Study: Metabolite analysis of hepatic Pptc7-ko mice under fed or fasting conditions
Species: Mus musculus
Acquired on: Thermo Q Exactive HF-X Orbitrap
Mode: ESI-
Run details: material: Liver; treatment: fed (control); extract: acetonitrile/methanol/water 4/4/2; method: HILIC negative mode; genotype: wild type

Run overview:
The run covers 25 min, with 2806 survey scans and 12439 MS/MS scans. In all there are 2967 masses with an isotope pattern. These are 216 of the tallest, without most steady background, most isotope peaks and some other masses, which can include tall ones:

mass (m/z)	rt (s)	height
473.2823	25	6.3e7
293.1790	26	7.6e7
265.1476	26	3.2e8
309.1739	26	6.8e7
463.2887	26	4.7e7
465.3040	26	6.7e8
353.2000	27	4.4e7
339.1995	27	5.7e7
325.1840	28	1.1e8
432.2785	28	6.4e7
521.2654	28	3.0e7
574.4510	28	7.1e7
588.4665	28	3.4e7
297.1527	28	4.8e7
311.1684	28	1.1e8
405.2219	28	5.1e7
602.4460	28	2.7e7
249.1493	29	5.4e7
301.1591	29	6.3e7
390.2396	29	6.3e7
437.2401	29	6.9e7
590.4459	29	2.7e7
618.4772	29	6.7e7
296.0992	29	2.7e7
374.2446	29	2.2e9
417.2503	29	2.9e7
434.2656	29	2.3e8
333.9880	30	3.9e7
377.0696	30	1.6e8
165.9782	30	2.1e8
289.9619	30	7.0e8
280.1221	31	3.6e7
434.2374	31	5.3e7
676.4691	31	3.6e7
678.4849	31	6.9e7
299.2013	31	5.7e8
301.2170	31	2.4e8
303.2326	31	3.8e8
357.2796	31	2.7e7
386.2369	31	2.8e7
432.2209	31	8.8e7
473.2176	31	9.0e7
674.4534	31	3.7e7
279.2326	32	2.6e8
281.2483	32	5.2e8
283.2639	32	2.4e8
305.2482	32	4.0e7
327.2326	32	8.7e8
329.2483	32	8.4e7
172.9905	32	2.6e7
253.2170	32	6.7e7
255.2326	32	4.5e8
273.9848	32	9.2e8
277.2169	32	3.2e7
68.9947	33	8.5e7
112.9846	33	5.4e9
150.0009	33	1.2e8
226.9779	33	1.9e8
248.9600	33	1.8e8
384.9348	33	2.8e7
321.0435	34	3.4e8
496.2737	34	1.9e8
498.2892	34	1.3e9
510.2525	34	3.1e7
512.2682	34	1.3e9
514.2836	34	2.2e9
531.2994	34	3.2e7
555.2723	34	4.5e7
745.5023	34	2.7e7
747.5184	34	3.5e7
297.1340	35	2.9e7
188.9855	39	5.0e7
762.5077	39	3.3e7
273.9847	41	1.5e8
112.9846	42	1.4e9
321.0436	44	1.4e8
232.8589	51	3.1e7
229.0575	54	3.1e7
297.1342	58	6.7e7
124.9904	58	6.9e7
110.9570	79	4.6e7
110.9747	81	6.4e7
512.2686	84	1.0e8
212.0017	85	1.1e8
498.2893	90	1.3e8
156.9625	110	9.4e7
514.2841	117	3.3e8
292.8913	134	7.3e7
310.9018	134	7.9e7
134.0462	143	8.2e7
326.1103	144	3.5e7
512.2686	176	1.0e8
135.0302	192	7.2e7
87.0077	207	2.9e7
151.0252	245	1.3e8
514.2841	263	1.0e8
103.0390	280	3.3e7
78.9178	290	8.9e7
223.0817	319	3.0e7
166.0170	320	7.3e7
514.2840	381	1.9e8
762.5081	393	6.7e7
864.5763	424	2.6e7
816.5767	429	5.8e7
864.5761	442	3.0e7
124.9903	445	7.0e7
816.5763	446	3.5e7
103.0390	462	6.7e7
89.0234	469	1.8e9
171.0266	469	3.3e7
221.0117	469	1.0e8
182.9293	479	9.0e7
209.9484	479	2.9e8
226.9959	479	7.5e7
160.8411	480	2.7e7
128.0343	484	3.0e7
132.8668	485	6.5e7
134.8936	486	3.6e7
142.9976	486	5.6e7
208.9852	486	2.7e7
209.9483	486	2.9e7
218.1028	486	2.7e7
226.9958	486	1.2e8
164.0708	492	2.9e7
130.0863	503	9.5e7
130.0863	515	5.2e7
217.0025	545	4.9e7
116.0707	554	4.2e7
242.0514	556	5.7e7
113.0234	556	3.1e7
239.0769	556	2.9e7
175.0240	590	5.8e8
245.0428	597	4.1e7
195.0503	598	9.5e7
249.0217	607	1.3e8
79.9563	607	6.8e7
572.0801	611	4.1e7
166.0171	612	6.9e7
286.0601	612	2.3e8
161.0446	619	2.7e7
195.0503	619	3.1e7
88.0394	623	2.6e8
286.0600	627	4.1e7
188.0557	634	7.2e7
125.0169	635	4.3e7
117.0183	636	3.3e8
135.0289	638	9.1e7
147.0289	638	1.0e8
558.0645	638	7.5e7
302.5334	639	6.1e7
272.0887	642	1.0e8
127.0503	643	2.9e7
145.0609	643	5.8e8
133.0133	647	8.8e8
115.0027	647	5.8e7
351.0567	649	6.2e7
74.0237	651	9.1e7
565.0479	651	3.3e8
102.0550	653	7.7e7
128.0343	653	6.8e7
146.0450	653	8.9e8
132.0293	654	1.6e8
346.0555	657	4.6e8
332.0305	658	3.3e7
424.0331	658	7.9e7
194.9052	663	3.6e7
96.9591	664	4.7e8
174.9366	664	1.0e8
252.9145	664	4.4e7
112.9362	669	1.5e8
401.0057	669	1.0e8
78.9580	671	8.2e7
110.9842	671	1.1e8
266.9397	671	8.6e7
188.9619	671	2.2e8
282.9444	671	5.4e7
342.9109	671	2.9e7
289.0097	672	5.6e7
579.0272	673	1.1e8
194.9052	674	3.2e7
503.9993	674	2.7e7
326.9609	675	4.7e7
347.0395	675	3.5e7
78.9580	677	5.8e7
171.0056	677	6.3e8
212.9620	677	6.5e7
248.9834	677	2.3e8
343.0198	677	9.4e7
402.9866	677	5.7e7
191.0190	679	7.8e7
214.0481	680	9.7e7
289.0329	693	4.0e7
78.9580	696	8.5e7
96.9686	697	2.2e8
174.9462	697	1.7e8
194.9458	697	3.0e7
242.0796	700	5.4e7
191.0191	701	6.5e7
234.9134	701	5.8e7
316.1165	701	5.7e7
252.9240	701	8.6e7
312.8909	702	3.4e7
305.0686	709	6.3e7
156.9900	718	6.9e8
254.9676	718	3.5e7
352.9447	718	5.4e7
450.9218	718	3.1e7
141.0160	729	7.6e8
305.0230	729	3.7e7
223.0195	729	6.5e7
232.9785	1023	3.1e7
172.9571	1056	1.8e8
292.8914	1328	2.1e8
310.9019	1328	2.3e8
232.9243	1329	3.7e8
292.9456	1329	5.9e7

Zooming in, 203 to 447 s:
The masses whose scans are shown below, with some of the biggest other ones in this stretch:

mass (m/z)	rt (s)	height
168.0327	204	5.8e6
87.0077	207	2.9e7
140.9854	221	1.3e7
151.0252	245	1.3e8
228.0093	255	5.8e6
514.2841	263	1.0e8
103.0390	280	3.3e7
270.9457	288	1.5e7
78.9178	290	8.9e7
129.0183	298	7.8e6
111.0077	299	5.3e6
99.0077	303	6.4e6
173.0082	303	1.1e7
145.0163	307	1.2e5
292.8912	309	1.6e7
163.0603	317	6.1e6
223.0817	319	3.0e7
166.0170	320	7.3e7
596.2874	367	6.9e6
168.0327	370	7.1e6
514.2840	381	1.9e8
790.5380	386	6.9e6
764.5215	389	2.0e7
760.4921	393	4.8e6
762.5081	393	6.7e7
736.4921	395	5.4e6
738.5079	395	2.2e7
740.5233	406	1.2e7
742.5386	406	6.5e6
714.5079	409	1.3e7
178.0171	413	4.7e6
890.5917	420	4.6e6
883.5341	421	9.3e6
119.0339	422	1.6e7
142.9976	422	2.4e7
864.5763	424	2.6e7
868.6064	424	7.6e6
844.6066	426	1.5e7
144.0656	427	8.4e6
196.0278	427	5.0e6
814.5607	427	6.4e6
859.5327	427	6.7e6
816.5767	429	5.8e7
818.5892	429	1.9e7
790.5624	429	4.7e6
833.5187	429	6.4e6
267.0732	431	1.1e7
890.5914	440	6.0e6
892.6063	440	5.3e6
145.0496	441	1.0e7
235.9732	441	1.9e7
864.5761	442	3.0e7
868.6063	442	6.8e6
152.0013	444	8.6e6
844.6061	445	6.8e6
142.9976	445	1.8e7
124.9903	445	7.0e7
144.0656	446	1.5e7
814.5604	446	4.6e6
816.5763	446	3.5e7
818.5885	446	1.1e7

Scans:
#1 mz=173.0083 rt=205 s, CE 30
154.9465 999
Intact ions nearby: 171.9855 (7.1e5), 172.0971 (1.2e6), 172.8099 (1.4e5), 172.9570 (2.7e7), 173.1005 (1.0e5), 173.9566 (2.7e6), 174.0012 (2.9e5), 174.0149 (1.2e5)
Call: Tentative composition C5H2N4NaO2-. Another ion of the same compound would help confirm this. Much of the strong signal is not assigned to this ion. The spectrum may be mixed.

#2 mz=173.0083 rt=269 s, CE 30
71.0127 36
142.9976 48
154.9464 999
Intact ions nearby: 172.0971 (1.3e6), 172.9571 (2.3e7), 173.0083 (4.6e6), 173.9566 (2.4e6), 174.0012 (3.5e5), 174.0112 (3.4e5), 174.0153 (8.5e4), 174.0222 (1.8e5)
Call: Ion formula C6H5O6-; adduct and structure open. A better scan would help confirm this. Much of the strong signal is not assigned to this ion. The spectrum may be mixed.

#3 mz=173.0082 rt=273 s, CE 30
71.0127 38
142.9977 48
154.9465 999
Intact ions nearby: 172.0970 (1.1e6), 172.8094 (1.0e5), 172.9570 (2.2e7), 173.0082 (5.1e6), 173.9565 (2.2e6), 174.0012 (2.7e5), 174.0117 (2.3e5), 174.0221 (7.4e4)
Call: Ion formula C6H5O6-; adduct and structure open. A better scan would help confirm this. Much of the strong signal is not assigned to this ion. The spectrum may be mixed.

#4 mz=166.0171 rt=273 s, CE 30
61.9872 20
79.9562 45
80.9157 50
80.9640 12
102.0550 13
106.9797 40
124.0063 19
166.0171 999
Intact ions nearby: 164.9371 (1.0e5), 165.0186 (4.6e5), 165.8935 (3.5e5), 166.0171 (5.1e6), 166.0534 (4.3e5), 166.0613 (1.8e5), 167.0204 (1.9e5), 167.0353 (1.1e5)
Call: Ion formula C4H8NO4S-; adduct and structure open. Estimated probability 1.00. Class: Organic sulfonic acids and derivatives.
Peak formulas, by exact mass:
  80.9640: HO3S- (C4H7NO lost)
  102.0550: C4H8NO2- (O2S lost)
  106.9797: C2H3O3S- (C2H5NO lost)
  124.0063: C2H6NO3S- (C2H2O lost)
  166.0171: precursor

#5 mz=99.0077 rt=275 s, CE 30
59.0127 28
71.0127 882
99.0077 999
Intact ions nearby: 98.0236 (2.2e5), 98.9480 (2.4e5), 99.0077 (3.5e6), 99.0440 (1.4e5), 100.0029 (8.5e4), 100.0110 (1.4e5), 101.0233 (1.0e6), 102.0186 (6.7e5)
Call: Mass differences fit CO to 71.0127.

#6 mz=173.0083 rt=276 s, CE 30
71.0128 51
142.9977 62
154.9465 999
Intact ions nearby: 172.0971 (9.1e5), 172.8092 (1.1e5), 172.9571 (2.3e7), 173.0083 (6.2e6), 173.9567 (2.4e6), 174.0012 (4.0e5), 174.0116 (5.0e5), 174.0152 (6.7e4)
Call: Ion formula C6H5O6-; adduct and structure open. A better scan would help confirm this. Much of the strong signal is not assigned to this ion. The spectrum may be mixed.

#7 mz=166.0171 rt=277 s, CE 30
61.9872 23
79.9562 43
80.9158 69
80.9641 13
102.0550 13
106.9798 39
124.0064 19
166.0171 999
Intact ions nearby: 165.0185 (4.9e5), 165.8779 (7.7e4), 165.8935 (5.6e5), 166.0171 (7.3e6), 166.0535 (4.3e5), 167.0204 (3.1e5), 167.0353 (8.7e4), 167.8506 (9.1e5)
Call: Reads as inorganic or metal-containing ion. Estimated probability 0.80.

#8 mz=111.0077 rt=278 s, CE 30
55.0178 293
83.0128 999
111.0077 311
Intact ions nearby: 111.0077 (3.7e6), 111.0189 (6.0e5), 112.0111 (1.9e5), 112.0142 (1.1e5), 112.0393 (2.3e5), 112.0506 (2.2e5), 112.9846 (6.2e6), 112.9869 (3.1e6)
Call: Mass differences fit CO to 83.0128.

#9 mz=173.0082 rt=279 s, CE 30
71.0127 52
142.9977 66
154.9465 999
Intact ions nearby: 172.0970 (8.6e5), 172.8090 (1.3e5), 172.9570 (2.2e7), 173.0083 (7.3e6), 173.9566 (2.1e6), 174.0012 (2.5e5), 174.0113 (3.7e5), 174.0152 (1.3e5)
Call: Ion formula C6H5O6-; adduct and structure open. A better scan would help confirm this. Much of the strong signal is not assigned to this ion. The spectrum may be mixed.

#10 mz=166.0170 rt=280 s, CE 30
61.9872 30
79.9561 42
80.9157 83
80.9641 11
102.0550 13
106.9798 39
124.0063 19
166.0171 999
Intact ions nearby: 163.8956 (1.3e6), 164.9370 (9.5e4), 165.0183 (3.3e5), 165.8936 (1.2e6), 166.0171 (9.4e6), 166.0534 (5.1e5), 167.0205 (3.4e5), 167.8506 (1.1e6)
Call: Reads as inorganic or metal-containing ion. Estimated probability 0.80.

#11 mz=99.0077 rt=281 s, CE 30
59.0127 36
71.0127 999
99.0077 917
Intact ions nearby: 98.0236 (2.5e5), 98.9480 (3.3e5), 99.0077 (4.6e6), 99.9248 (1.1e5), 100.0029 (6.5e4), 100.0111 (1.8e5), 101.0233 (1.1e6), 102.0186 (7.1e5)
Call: Mass differences fit CO to 71.0127.

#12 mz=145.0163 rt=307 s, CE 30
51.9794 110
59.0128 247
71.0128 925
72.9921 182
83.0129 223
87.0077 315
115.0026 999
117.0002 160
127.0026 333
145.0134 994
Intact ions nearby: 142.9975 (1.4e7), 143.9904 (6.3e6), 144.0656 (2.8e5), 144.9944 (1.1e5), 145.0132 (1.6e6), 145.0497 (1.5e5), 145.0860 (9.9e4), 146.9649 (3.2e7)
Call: No annotation. The spectrum may be mixed.

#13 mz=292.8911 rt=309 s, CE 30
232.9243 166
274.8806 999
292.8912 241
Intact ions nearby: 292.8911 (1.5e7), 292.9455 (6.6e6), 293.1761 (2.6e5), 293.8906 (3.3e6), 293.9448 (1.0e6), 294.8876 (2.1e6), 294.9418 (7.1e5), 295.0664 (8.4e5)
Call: Reads as inorganic or metal-containing ion. A better scan would help confirm this. Estimated probability 0.78.

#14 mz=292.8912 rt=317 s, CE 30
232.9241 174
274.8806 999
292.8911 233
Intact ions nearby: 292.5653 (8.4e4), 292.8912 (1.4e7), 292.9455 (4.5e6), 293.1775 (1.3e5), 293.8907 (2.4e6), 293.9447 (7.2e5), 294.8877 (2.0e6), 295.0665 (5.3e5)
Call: Reads as inorganic or metal-containing ion. A better scan would help confirm this. Estimated probability 0.78.

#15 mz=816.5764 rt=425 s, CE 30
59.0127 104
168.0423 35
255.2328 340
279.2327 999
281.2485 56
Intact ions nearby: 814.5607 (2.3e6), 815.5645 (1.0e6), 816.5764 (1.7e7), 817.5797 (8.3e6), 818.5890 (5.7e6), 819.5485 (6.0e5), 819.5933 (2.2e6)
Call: Ion C44H83NO10P-, likely [M+CH3COO]- of C42H80NO8P; structure open. Estimated probability 0.97. Class: Glycerophospholipids.
Peak formulas, by exact mass:
  59.0127: C2H3O2-

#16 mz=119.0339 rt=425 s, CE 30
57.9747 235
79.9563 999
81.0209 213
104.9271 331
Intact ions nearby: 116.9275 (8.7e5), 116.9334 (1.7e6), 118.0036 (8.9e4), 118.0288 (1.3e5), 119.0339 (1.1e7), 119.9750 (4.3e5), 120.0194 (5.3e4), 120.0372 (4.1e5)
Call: Reads as inorganic or metal-containing ion. Estimated probability 0.80.

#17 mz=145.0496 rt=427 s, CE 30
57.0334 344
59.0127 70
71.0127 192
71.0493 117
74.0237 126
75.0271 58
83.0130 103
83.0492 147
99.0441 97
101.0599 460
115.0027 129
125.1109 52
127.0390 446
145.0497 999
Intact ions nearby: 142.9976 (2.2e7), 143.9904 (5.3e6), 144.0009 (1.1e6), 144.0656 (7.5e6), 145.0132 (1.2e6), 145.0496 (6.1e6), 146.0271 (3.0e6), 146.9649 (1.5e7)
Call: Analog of 2-Hydroxyglutaric acid (O=C(O)CCC(O)C(=O)O); mass difference -1.9793, +CH2 -O. (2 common, 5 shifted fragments) Likely C6H10O4, observed as [M-H]-. The link is tentative.
Peak formulas, by exact mass:
  57.0334: C3H5O- (C3H4O3 lost)
  71.0493: C4H7O- (C2H2O3 lost)
  83.0130: C4H3O2- (C2H6O2 lost)
  83.0492: C5H7O- (CH2O3 lost)
  99.0441: C5H7O2- (CH2O2 lost)
  101.0599: C5H9O2- (CO2 lost)
  127.0390: C6H7O3- (H2O lost)
  145.0497: precursor

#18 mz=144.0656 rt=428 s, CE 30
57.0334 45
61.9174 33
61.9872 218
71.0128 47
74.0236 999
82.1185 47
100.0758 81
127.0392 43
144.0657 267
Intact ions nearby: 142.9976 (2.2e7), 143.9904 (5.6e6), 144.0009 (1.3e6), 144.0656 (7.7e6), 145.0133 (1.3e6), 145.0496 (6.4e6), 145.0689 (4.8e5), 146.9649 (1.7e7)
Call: Ion formula C6H10NO3-; adduct and structure open. Estimated probability 1.00. Class: Carboxylic acids and derivatives.
Peak formulas, by exact mass:
  57.0334: C3H5O- (C3H5NO2 lost)
  71.0128: C3H3O2- (C3H7NO lost)
  74.0236: C2H4NO2- (C4H6O lost)
  100.0758: C5H10NO- (CO2 lost)
  127.0392: C6H7O3- (NH3 lost)
  144.0657: precursor

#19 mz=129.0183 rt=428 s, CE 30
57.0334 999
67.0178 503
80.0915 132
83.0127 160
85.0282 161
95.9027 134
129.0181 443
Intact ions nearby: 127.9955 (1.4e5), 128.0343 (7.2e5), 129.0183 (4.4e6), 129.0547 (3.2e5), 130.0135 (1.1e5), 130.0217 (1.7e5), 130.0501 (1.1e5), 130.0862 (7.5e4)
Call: Ion formula C5H5O4-; adduct and structure open. Estimated probability 1.00.
Peak formulas, by exact mass:
  57.0334: C3H5O- (C2O3 lost)
  67.0178: C4H3O- (CH2O3 lost)
  83.0127: C4H3O2- (CH2O2 lost)
  85.0282: C4H5O2- (CO2 lost)
  129.0181: precursor

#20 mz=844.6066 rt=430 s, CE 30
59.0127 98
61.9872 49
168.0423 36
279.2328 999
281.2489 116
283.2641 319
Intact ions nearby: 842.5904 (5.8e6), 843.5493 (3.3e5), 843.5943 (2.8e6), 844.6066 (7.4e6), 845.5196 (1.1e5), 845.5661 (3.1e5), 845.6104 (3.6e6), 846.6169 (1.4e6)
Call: Ion C46H87NO10P-, likely [M+CH3COO]- of C44H84NO8P; structure open. Estimated probability 0.97. Class: Glycerophospholipids.
Peak formulas, by exact mass:
  59.0127: C2H3O2-

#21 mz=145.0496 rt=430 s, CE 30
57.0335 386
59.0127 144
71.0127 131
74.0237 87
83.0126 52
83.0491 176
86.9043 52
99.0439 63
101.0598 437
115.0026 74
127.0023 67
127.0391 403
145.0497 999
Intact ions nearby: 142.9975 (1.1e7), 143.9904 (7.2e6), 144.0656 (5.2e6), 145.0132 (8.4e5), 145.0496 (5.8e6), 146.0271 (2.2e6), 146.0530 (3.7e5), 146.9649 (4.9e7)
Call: Ion formula C6H9O4-; adduct and structure open. Estimated probability 0.92.
Peak formulas, by exact mass:
  57.0335: C3H5O- (C3H4O3 lost)
  59.0127: C2H3O2- (C4H6O2 lost)
  71.0127: C3H3O2- (C3H6O2 lost)
  83.0126: C4H3O2- (C2H6O2 lost)
  83.0491: C5H7O- (CH2O3 lost)
  99.0439: C5H7O2- (CH2O2 lost)
  101.0598: C5H9O2- (CO2 lost)
  115.0026: C4H3O4- (C2H6 lost)
  127.0391: C6H7O3- (H2O lost)
  145.0497: precursor

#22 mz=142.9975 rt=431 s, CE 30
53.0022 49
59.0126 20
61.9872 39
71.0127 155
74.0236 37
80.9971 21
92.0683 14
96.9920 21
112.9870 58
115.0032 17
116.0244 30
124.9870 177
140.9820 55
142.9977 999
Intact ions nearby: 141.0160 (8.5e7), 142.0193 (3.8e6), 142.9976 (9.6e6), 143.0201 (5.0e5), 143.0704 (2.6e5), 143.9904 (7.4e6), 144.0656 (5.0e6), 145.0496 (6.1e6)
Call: Ion formula C5H3O5-; adduct and structure open. Estimated probability 1.00.
Peak formulas, by exact mass:
  53.0022: C3HO- (C2H2O4 lost)
  59.0126: C2H3O2- (C3O3 lost)
  71.0127: C3H3O2- (C2O3 lost)
  80.9971: C4HO2- (CH2O3 lost)
  96.9920: C4HO3- (CH2O2 lost)
  112.9870: C4HO4- (CH2O lost)
  115.0032: C4H3O4- (CO lost)
  142.9977: precursor

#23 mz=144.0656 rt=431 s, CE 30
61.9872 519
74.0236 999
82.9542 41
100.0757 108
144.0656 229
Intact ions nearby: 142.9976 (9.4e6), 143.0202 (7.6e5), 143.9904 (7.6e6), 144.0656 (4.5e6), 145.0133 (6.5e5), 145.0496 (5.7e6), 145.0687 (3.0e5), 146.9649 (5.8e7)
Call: Ion formula C6H10NO3-; adduct and structure open. Estimated probability 1.00. Class: Carboxylic acids and derivatives.
Peak formulas, by exact mass:
  74.0236: C2H4NO2- (C4H6O lost)
  100.0757: C5H10NO- (CO2 lost)
  144.0656: precursor

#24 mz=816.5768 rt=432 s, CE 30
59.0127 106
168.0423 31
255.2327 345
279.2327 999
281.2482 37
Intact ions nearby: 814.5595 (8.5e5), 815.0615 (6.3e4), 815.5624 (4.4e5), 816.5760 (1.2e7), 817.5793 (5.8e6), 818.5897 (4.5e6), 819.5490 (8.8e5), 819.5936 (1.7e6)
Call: Ion C44H83NO10P-, likely [M+CH3COO]- of C42H80NO8P; structure open. Estimated probability 0.97. Class: Glycerophospholipids.
Peak formulas, by exact mass:
  59.0127: C2H3O2-

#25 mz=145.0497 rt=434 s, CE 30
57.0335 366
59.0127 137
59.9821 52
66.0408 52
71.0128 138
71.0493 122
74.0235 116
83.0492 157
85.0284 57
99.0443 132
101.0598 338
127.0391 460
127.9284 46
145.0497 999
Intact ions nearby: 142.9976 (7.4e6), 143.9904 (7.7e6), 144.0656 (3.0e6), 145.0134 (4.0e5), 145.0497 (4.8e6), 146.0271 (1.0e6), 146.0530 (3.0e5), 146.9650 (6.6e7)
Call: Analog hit: 3-Hydroxyglutaric acid | O=C(O)CC(O)CC(=O)O | [M-H]- | delta -1.9793 | +CH2 -O. (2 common, 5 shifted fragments) Ion C6H9O4-, neutral C6H10O4. The formula is firmer than the structure.
Peak formulas, by exact mass:
  57.0335: C3H5O- (C3H4O3 lost)
  59.0127: C2H3O2- (C4H6O2 lost)
  83.0492: C5H7O- (CH2O3 lost)
  85.0284: C4H5O2- (C2H4O2 lost)
  99.0443: C5H7O2- (CH2O2 lost)
  101.0598: C5H9O2- (CO2 lost)
  127.0391: C6H7O3- (H2O lost)
  145.0497: precursor

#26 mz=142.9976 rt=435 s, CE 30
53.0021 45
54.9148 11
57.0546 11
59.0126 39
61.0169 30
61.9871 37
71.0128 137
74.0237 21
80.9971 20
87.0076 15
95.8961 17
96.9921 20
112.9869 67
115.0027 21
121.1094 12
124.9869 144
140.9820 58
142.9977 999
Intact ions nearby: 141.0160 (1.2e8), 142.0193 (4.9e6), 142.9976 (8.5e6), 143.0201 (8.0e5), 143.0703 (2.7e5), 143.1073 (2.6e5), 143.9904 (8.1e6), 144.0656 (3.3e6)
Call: Ion formula C5H3O5-; adduct and structure open. Estimated probability 1.00.
Peak formulas, by exact mass:
  53.0021: C3HO- (C2H2O4 lost)
  59.0126: C2H3O2- (C3O3 lost)
  71.0128: C3H3O2- (C2O3 lost)
  80.9971: C4HO2- (CH2O3 lost)
  87.0076: C3H3O3- (C2O2 lost)
  96.9921: C4HO3- (CH2O2 lost)
  112.9869: C4HO4- (CH2O lost)
  115.0027: C4H3O4- (CO lost)
  142.9977: precursor

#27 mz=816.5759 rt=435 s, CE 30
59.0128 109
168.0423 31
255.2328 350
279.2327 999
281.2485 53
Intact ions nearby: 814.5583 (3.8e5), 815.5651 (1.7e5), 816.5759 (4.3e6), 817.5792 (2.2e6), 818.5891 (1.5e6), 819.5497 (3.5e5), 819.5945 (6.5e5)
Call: Ion C44H83NO10P-, likely [M+CH3COO]- of C42H80NO8P; structure open. Estimated probability 0.97. Class: Glycerophospholipids.
Peak formulas, by exact mass:
  59.0128: C2H3O2-

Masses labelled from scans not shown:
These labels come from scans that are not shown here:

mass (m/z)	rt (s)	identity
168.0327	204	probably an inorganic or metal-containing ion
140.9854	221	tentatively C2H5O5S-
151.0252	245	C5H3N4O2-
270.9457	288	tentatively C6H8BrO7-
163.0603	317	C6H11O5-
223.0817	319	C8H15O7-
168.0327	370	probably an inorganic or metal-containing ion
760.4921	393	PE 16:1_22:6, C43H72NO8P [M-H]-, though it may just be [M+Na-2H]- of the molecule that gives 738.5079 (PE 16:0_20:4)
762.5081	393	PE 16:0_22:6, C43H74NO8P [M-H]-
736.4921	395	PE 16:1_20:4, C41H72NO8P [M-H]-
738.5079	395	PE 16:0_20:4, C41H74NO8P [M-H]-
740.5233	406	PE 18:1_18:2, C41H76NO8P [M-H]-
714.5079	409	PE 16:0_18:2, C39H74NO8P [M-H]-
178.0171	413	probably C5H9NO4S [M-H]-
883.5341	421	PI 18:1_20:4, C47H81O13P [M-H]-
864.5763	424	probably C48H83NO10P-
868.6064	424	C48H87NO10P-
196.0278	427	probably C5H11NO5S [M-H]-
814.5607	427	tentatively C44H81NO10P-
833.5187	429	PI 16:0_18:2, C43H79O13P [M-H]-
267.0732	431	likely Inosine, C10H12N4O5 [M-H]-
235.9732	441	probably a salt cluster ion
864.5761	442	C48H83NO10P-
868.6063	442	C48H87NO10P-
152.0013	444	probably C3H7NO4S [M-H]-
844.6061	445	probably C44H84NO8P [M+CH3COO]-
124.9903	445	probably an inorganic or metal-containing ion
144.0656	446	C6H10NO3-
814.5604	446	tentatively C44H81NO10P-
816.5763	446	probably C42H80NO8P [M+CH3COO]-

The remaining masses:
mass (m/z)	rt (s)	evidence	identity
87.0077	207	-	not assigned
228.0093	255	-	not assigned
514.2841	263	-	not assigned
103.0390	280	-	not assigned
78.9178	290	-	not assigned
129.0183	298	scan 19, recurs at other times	C5H5O4- (perhaps background, or a peak's tail)
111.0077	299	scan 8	not assigned
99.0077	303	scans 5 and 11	not assigned
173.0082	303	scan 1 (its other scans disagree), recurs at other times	tentatively C5H2N4NaO2- (the spectrum may be mixed) (perhaps background, or a peak's tail)
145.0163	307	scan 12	not assigned
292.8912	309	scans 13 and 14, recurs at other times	probably an inorganic or metal-containing ion (perhaps background, or a peak's tail)
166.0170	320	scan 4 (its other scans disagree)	C4H8NO4S-
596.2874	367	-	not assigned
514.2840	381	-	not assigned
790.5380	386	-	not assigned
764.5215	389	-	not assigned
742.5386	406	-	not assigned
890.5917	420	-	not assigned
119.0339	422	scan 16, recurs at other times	probably an inorganic or metal-containing ion (perhaps background, or a peak's tail)
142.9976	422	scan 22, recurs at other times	C5H3O5- (perhaps background, or a peak's tail)
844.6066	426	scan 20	probably C44H84NO8P [M+CH3COO]-
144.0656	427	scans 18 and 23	C6H10NO3-
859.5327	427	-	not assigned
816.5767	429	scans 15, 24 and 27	probably C42H80NO8P [M+CH3COO]-
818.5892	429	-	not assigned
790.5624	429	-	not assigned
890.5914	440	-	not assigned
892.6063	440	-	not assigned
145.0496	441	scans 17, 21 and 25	probably C6H10O4 [M-H]-
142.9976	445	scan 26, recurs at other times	C5H3O5- (perhaps background, or a peak's tail)
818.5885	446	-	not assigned